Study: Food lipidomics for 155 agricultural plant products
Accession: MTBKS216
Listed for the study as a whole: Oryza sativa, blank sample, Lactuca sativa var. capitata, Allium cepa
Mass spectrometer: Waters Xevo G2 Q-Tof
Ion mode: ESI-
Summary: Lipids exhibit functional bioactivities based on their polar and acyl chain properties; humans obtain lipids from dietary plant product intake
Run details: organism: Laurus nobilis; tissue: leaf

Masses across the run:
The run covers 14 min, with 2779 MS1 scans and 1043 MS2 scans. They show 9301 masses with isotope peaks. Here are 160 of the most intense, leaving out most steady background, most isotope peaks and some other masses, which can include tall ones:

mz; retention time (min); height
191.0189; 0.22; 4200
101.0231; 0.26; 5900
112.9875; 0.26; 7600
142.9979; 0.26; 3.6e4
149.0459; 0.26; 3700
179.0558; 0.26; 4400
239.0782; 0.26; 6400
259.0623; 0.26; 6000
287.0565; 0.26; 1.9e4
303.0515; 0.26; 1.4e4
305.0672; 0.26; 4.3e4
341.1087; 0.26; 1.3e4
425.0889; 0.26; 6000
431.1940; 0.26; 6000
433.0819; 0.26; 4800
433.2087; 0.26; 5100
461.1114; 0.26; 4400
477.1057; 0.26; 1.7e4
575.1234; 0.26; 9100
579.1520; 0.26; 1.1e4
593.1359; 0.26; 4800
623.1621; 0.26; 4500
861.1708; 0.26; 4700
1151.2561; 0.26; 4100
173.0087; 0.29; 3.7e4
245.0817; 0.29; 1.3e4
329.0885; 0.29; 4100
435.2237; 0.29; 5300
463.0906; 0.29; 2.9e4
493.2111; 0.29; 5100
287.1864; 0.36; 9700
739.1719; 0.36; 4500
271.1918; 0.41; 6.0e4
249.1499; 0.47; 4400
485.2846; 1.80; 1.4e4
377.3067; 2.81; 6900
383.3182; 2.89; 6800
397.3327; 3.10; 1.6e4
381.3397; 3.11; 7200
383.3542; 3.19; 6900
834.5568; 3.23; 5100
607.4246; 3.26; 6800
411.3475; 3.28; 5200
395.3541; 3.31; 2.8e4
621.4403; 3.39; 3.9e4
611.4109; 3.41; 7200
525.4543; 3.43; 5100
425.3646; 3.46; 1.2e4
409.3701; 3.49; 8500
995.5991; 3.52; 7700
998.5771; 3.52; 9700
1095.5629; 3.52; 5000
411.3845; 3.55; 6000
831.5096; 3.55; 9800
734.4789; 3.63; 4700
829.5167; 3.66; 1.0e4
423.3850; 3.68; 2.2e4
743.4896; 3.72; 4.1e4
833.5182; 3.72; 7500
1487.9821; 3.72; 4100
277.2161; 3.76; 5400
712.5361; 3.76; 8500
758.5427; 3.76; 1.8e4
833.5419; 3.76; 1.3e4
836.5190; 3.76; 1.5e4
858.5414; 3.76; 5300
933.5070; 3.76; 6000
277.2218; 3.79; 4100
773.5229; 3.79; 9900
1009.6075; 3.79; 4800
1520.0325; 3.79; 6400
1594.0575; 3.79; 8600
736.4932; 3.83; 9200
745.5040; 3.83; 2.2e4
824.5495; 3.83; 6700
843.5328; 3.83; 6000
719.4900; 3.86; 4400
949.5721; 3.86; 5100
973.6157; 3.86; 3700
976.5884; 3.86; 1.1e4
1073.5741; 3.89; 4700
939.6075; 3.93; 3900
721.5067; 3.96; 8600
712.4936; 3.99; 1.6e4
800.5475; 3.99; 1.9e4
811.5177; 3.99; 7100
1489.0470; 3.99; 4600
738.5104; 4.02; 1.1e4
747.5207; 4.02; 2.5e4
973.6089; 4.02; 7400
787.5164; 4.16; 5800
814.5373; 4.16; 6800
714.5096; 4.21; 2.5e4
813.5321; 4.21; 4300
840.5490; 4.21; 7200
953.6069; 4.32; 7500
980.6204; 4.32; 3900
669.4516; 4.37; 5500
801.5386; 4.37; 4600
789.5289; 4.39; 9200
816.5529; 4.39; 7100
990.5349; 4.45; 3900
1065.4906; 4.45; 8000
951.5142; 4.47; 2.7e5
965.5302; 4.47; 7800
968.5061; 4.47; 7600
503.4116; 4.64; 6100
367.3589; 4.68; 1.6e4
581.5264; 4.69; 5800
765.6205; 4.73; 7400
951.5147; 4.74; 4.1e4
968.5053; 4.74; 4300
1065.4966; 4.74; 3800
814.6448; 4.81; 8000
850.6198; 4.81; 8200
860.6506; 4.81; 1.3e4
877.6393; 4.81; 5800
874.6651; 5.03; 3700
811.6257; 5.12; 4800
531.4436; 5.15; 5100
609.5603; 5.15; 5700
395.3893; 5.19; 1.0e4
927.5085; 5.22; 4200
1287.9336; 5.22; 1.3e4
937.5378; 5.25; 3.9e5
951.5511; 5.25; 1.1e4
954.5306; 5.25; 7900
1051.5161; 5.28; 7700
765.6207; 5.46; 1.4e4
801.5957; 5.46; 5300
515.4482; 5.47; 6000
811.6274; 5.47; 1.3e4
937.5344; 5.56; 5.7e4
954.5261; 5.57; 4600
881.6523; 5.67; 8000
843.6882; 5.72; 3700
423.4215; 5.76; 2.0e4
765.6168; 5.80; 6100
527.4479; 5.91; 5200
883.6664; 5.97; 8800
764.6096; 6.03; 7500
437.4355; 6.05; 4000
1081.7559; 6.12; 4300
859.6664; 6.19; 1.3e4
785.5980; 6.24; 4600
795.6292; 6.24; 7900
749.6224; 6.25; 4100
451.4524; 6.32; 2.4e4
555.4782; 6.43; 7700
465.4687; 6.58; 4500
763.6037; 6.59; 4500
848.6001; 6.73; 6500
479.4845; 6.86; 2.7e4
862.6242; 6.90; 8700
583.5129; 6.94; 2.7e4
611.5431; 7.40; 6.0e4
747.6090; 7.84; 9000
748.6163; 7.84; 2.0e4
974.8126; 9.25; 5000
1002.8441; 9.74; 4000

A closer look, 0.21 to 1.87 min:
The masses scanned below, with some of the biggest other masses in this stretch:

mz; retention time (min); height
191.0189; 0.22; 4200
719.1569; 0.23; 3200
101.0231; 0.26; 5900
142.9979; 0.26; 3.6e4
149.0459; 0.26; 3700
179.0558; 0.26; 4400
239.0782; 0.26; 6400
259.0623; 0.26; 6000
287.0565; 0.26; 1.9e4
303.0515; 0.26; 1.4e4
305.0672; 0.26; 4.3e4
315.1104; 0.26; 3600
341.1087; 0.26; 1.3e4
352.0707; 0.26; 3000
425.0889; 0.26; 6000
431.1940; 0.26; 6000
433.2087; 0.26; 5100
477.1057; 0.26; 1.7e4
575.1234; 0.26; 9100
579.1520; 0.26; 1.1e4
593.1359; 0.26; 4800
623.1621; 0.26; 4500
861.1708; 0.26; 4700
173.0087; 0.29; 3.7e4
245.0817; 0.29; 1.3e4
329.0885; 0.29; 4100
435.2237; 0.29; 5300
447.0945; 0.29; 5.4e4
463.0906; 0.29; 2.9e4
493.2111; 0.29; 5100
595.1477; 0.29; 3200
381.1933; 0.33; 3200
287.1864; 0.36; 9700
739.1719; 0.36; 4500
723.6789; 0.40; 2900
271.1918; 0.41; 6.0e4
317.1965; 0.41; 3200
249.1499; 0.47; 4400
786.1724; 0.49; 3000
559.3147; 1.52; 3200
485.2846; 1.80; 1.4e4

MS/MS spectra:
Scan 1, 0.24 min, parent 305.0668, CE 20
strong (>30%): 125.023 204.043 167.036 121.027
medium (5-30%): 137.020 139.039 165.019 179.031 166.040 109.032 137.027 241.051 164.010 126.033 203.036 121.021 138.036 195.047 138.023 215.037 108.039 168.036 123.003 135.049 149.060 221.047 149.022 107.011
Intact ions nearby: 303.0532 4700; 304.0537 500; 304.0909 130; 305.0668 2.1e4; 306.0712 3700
Formula C15H14O7, ion [M-H]-. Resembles Epigallocatechin (Oc1cc(O)c2c(c1)OC(c1cc(O)c(O)c(O)c1)C(O)C2) but not peak for peak; possibly an isomer. (Flavonoids)

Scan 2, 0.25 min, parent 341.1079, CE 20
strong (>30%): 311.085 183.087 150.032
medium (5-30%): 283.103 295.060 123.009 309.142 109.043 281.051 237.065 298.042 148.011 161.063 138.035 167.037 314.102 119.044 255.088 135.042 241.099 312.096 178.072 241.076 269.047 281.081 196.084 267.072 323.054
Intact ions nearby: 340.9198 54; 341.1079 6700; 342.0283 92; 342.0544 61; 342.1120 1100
Ion formula probably C12H21O11-. This scan alone may not settle the call.

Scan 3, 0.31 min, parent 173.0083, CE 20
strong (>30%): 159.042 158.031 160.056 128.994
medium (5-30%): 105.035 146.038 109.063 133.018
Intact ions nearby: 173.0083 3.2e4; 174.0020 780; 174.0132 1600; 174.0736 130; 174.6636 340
Composition C6H5O6-; not identified further. This scan alone may not settle the call. Much of the strong signal is not assigned to this ion.

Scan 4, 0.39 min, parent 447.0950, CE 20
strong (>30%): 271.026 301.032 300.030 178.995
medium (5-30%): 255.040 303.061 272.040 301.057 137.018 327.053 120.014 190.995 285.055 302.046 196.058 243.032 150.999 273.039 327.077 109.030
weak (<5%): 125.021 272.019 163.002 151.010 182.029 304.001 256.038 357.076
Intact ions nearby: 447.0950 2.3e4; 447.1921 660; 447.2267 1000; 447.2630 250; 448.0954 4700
Formula C21H20O11, ion [M-H]-. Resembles quercitrin (CC1OC(Oc2c(-c3ccc(O)c(O)c3)oc3cc(O)cc(O)c3c2=O)C(O)C(O)C1O) but not peak for peak; possibly an isomer.

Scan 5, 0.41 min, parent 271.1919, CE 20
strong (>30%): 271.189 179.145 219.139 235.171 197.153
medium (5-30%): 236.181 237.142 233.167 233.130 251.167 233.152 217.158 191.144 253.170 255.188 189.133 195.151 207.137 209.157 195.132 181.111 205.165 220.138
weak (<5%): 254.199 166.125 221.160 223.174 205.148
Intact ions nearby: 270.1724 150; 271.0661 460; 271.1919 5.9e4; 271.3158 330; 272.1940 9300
Neutral losses: 2 H2O to 235.171, 3 H2O to 217.158. Ion formula probably C15H27O4-.

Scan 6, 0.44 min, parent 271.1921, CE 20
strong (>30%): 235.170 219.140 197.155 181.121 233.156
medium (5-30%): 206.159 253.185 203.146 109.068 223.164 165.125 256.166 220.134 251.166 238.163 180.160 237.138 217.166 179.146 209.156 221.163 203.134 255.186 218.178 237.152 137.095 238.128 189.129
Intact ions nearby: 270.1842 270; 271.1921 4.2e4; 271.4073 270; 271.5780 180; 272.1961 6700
Neutral losses: 2 H2O to 235.170. Ranked ion formulas (unconfirmed): C15H27O4- 0.86. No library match.

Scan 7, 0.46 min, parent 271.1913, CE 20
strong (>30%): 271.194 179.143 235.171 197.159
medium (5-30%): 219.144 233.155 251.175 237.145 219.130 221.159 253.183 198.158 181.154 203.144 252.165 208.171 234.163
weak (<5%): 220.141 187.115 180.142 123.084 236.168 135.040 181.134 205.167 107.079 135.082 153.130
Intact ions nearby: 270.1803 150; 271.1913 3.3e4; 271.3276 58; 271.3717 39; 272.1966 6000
Neutral losses: H2O to 253.183, 2 H2O to 235.171. Ion formula probably C15H27O4-.

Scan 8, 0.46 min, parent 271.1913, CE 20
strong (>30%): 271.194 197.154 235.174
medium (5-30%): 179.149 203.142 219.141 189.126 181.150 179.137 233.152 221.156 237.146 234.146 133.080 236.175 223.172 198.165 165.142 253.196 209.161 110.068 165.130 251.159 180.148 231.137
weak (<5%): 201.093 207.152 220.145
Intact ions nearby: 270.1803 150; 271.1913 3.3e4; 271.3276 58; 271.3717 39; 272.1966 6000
Ion formula probably C15H27O4-.

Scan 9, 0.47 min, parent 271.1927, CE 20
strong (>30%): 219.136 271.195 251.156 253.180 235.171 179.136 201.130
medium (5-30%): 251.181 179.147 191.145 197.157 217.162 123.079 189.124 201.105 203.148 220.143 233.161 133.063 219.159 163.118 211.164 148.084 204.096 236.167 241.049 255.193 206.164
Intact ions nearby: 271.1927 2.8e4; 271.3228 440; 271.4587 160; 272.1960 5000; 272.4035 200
Neutral losses: 2 H2O to 235.171, 3 H2O to 217.162. Ion formula probably C15H27O4-. This scan alone may not settle the call. Much of the strong signal is not assigned to this ion.

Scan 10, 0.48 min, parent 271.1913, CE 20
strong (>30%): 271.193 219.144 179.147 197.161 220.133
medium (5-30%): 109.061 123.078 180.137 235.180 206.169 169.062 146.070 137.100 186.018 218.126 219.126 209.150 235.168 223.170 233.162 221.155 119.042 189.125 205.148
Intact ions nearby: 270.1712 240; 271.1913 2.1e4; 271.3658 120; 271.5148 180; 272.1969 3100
Ion formula probably C15H27O4-. This scan alone may not settle the call. Much of the strong signal is not assigned to this ion.

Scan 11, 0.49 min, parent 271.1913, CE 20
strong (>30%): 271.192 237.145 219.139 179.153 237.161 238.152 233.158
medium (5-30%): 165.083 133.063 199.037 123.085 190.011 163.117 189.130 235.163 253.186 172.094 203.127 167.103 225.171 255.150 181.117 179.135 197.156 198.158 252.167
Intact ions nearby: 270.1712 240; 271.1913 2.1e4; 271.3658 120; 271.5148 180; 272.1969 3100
Neutral losses: C5H8 to 203.127. Ion formula probably C15H27O4-. This scan alone may not settle the call. Much of the strong signal is not assigned to this ion.

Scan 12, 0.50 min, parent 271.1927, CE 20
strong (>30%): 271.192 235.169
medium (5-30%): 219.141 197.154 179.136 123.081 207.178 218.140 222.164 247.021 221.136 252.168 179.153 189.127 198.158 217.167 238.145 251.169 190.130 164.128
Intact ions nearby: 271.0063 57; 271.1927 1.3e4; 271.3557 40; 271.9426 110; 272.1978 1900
Neutral losses: CH2O2 + H2O to 207.178. Ion formula probably C15H27O4-. This scan alone may not settle the call.

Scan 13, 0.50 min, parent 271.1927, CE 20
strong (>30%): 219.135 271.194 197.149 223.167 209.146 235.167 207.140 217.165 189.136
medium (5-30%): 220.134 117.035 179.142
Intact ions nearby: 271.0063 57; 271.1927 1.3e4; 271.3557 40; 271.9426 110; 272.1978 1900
Ion formula probably C15H27O4-. This scan alone may not settle the call. Much of the strong signal is not assigned to this ion.

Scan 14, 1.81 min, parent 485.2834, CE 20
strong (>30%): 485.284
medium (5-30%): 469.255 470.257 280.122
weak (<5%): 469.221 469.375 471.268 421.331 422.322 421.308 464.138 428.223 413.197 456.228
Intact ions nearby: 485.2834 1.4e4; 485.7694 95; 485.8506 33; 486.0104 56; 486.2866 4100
Ion formula probably C29H42O4P-.
Structure candidates for C29H43O4P [M-H]-, most likely first:
- CC(C)(C)c1cc2c(c(C(C)(C)C)c1)OP(=O)(O)Oc1c(cc(C(C)(C)C)cc1C(C)(C)C)C2 (45%)
- other (55%)

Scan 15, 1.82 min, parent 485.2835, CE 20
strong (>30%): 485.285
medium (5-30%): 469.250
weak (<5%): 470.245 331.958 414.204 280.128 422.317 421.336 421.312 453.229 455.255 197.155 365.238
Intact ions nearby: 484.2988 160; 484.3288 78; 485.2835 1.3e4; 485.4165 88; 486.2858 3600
Tentatively CC(C)(C)c1cc2c(c(C(C)(C)C)c1)OP(=O)(O)Oc1c(cc(C(C)(C)C)cc1C(C)(C)C)C2 (C29H43O4P, [M-H]-). This scan alone may not settle the call.
Structure candidates for C29H43O4P [M-H]-, most likely first:
- CC(C)(C)c1cc2c(c(C(C)(C)C)c1)OP(=O)(O)Oc1c(cc(C(C)(C)C)cc1C(C)(C)C)C2 (58%)
- other (42%)

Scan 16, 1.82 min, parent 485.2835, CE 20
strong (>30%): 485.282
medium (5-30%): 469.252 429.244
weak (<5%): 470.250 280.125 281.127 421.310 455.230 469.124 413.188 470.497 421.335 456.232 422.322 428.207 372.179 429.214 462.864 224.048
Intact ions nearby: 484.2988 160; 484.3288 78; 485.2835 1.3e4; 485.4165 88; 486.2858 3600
Ion formula probably C29H42O4P-. This scan alone may not settle the call.

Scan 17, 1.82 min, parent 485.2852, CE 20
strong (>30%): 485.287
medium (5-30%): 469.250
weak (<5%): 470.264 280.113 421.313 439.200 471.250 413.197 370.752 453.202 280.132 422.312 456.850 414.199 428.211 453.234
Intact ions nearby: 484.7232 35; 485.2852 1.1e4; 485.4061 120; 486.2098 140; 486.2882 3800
Tentatively CC(C)(C)c1cc2c(c(C(C)(C)C)c1)OP(=O)(O)Oc1c(cc(C(C)(C)C)cc1C(C)(C)C)C2 (C29H43O4P, [M-H]-). This scan alone may not settle the call.
Structure candidates for C29H43O4P [M-H]-, most likely first:
- CC(C)(C)c1cc2c(c(C(C)(C)C)c1)OP(=O)(O)Oc1c(cc(C(C)(C)C)cc1C(C)(C)C)C2 (58%)
- other (42%)

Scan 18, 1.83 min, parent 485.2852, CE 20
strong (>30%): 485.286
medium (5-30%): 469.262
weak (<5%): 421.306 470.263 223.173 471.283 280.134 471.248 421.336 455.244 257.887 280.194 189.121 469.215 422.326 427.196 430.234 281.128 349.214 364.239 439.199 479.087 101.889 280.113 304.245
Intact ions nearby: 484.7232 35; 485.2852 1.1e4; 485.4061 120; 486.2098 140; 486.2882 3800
Ion formula probably C29H42O4P-. This scan alone may not settle the call.

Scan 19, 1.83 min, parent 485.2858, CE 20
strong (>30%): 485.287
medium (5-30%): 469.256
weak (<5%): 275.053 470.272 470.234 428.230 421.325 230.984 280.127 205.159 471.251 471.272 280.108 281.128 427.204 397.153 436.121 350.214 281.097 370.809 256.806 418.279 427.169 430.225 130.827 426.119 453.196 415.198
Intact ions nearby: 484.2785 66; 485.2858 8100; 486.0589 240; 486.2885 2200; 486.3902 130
Tentatively CC(C)(C)c1cc2c(c(C(C)(C)C)c1)OP(=O)(O)Oc1c(cc(C(C)(C)C)cc1C(C)(C)C)C2 (C29H43O4P, [M-H]-). This scan alone may not settle the call.
Structure candidates for C29H43O4P [M-H]-, most likely first:
- CC(C)(C)c1cc2c(c(C(C)(C)C)c1)OP(=O)(O)Oc1c(cc(C(C)(C)C)cc1C(C)(C)C)C2 (58%)
- other (42%)

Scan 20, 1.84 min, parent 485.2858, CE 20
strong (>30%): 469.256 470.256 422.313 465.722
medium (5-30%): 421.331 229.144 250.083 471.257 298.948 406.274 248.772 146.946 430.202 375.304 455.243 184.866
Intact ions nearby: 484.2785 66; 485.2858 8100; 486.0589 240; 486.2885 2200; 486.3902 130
Tentatively CC(C)(C)c1cc2c(c(C(C)(C)C)c1)OP(=O)(O)Oc1c(cc(C(C)(C)C)cc1C(C)(C)C)C2 (C29H43O4P, [M-H]-). This scan alone may not settle the call.
Structure candidates for C29H43O4P [M-H]-, most likely first:
- CC(C)(C)c1cc2c(c(C(C)(C)C)c1)OP(=O)(O)Oc1c(cc(C(C)(C)C)cc1C(C)(C)C)C2 (58%)
- other (42%)

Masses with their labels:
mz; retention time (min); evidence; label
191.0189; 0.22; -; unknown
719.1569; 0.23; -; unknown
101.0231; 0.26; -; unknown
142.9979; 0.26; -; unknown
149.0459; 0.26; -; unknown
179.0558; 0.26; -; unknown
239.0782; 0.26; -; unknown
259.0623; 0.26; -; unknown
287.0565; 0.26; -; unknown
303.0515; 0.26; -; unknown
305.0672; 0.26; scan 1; tentatively Epigallocatechin or an isomer, C15H14O7 [M-H]-
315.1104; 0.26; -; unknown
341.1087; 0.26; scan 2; tentatively C12H21O11-
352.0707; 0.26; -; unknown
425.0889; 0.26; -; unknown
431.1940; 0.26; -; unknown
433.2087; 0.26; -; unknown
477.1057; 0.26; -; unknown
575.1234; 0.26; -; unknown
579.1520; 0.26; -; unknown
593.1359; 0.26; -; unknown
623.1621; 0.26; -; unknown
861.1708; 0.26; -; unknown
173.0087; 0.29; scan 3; probably C6H5O6- (the spectrum may be mixed)
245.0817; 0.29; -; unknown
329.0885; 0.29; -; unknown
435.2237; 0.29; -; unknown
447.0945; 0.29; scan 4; tentatively quercitrin or an isomer, C21H20O11 [M-H]-
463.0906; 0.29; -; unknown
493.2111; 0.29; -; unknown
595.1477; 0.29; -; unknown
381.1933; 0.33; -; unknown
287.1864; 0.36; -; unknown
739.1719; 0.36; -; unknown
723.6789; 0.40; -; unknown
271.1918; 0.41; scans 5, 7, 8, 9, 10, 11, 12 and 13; tentatively C15H27O4-
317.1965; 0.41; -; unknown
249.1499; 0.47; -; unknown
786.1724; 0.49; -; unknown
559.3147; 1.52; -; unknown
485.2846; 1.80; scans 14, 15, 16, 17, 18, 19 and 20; tentatively CC(C)(C)c1cc2c(c(C(C)(C)C)c1)OP(=O)(O)Oc1c(cc(C(C)(C)C)cc1C(C)(C)C)C2, C29H43O4P [M-H]-, usually a lab contaminant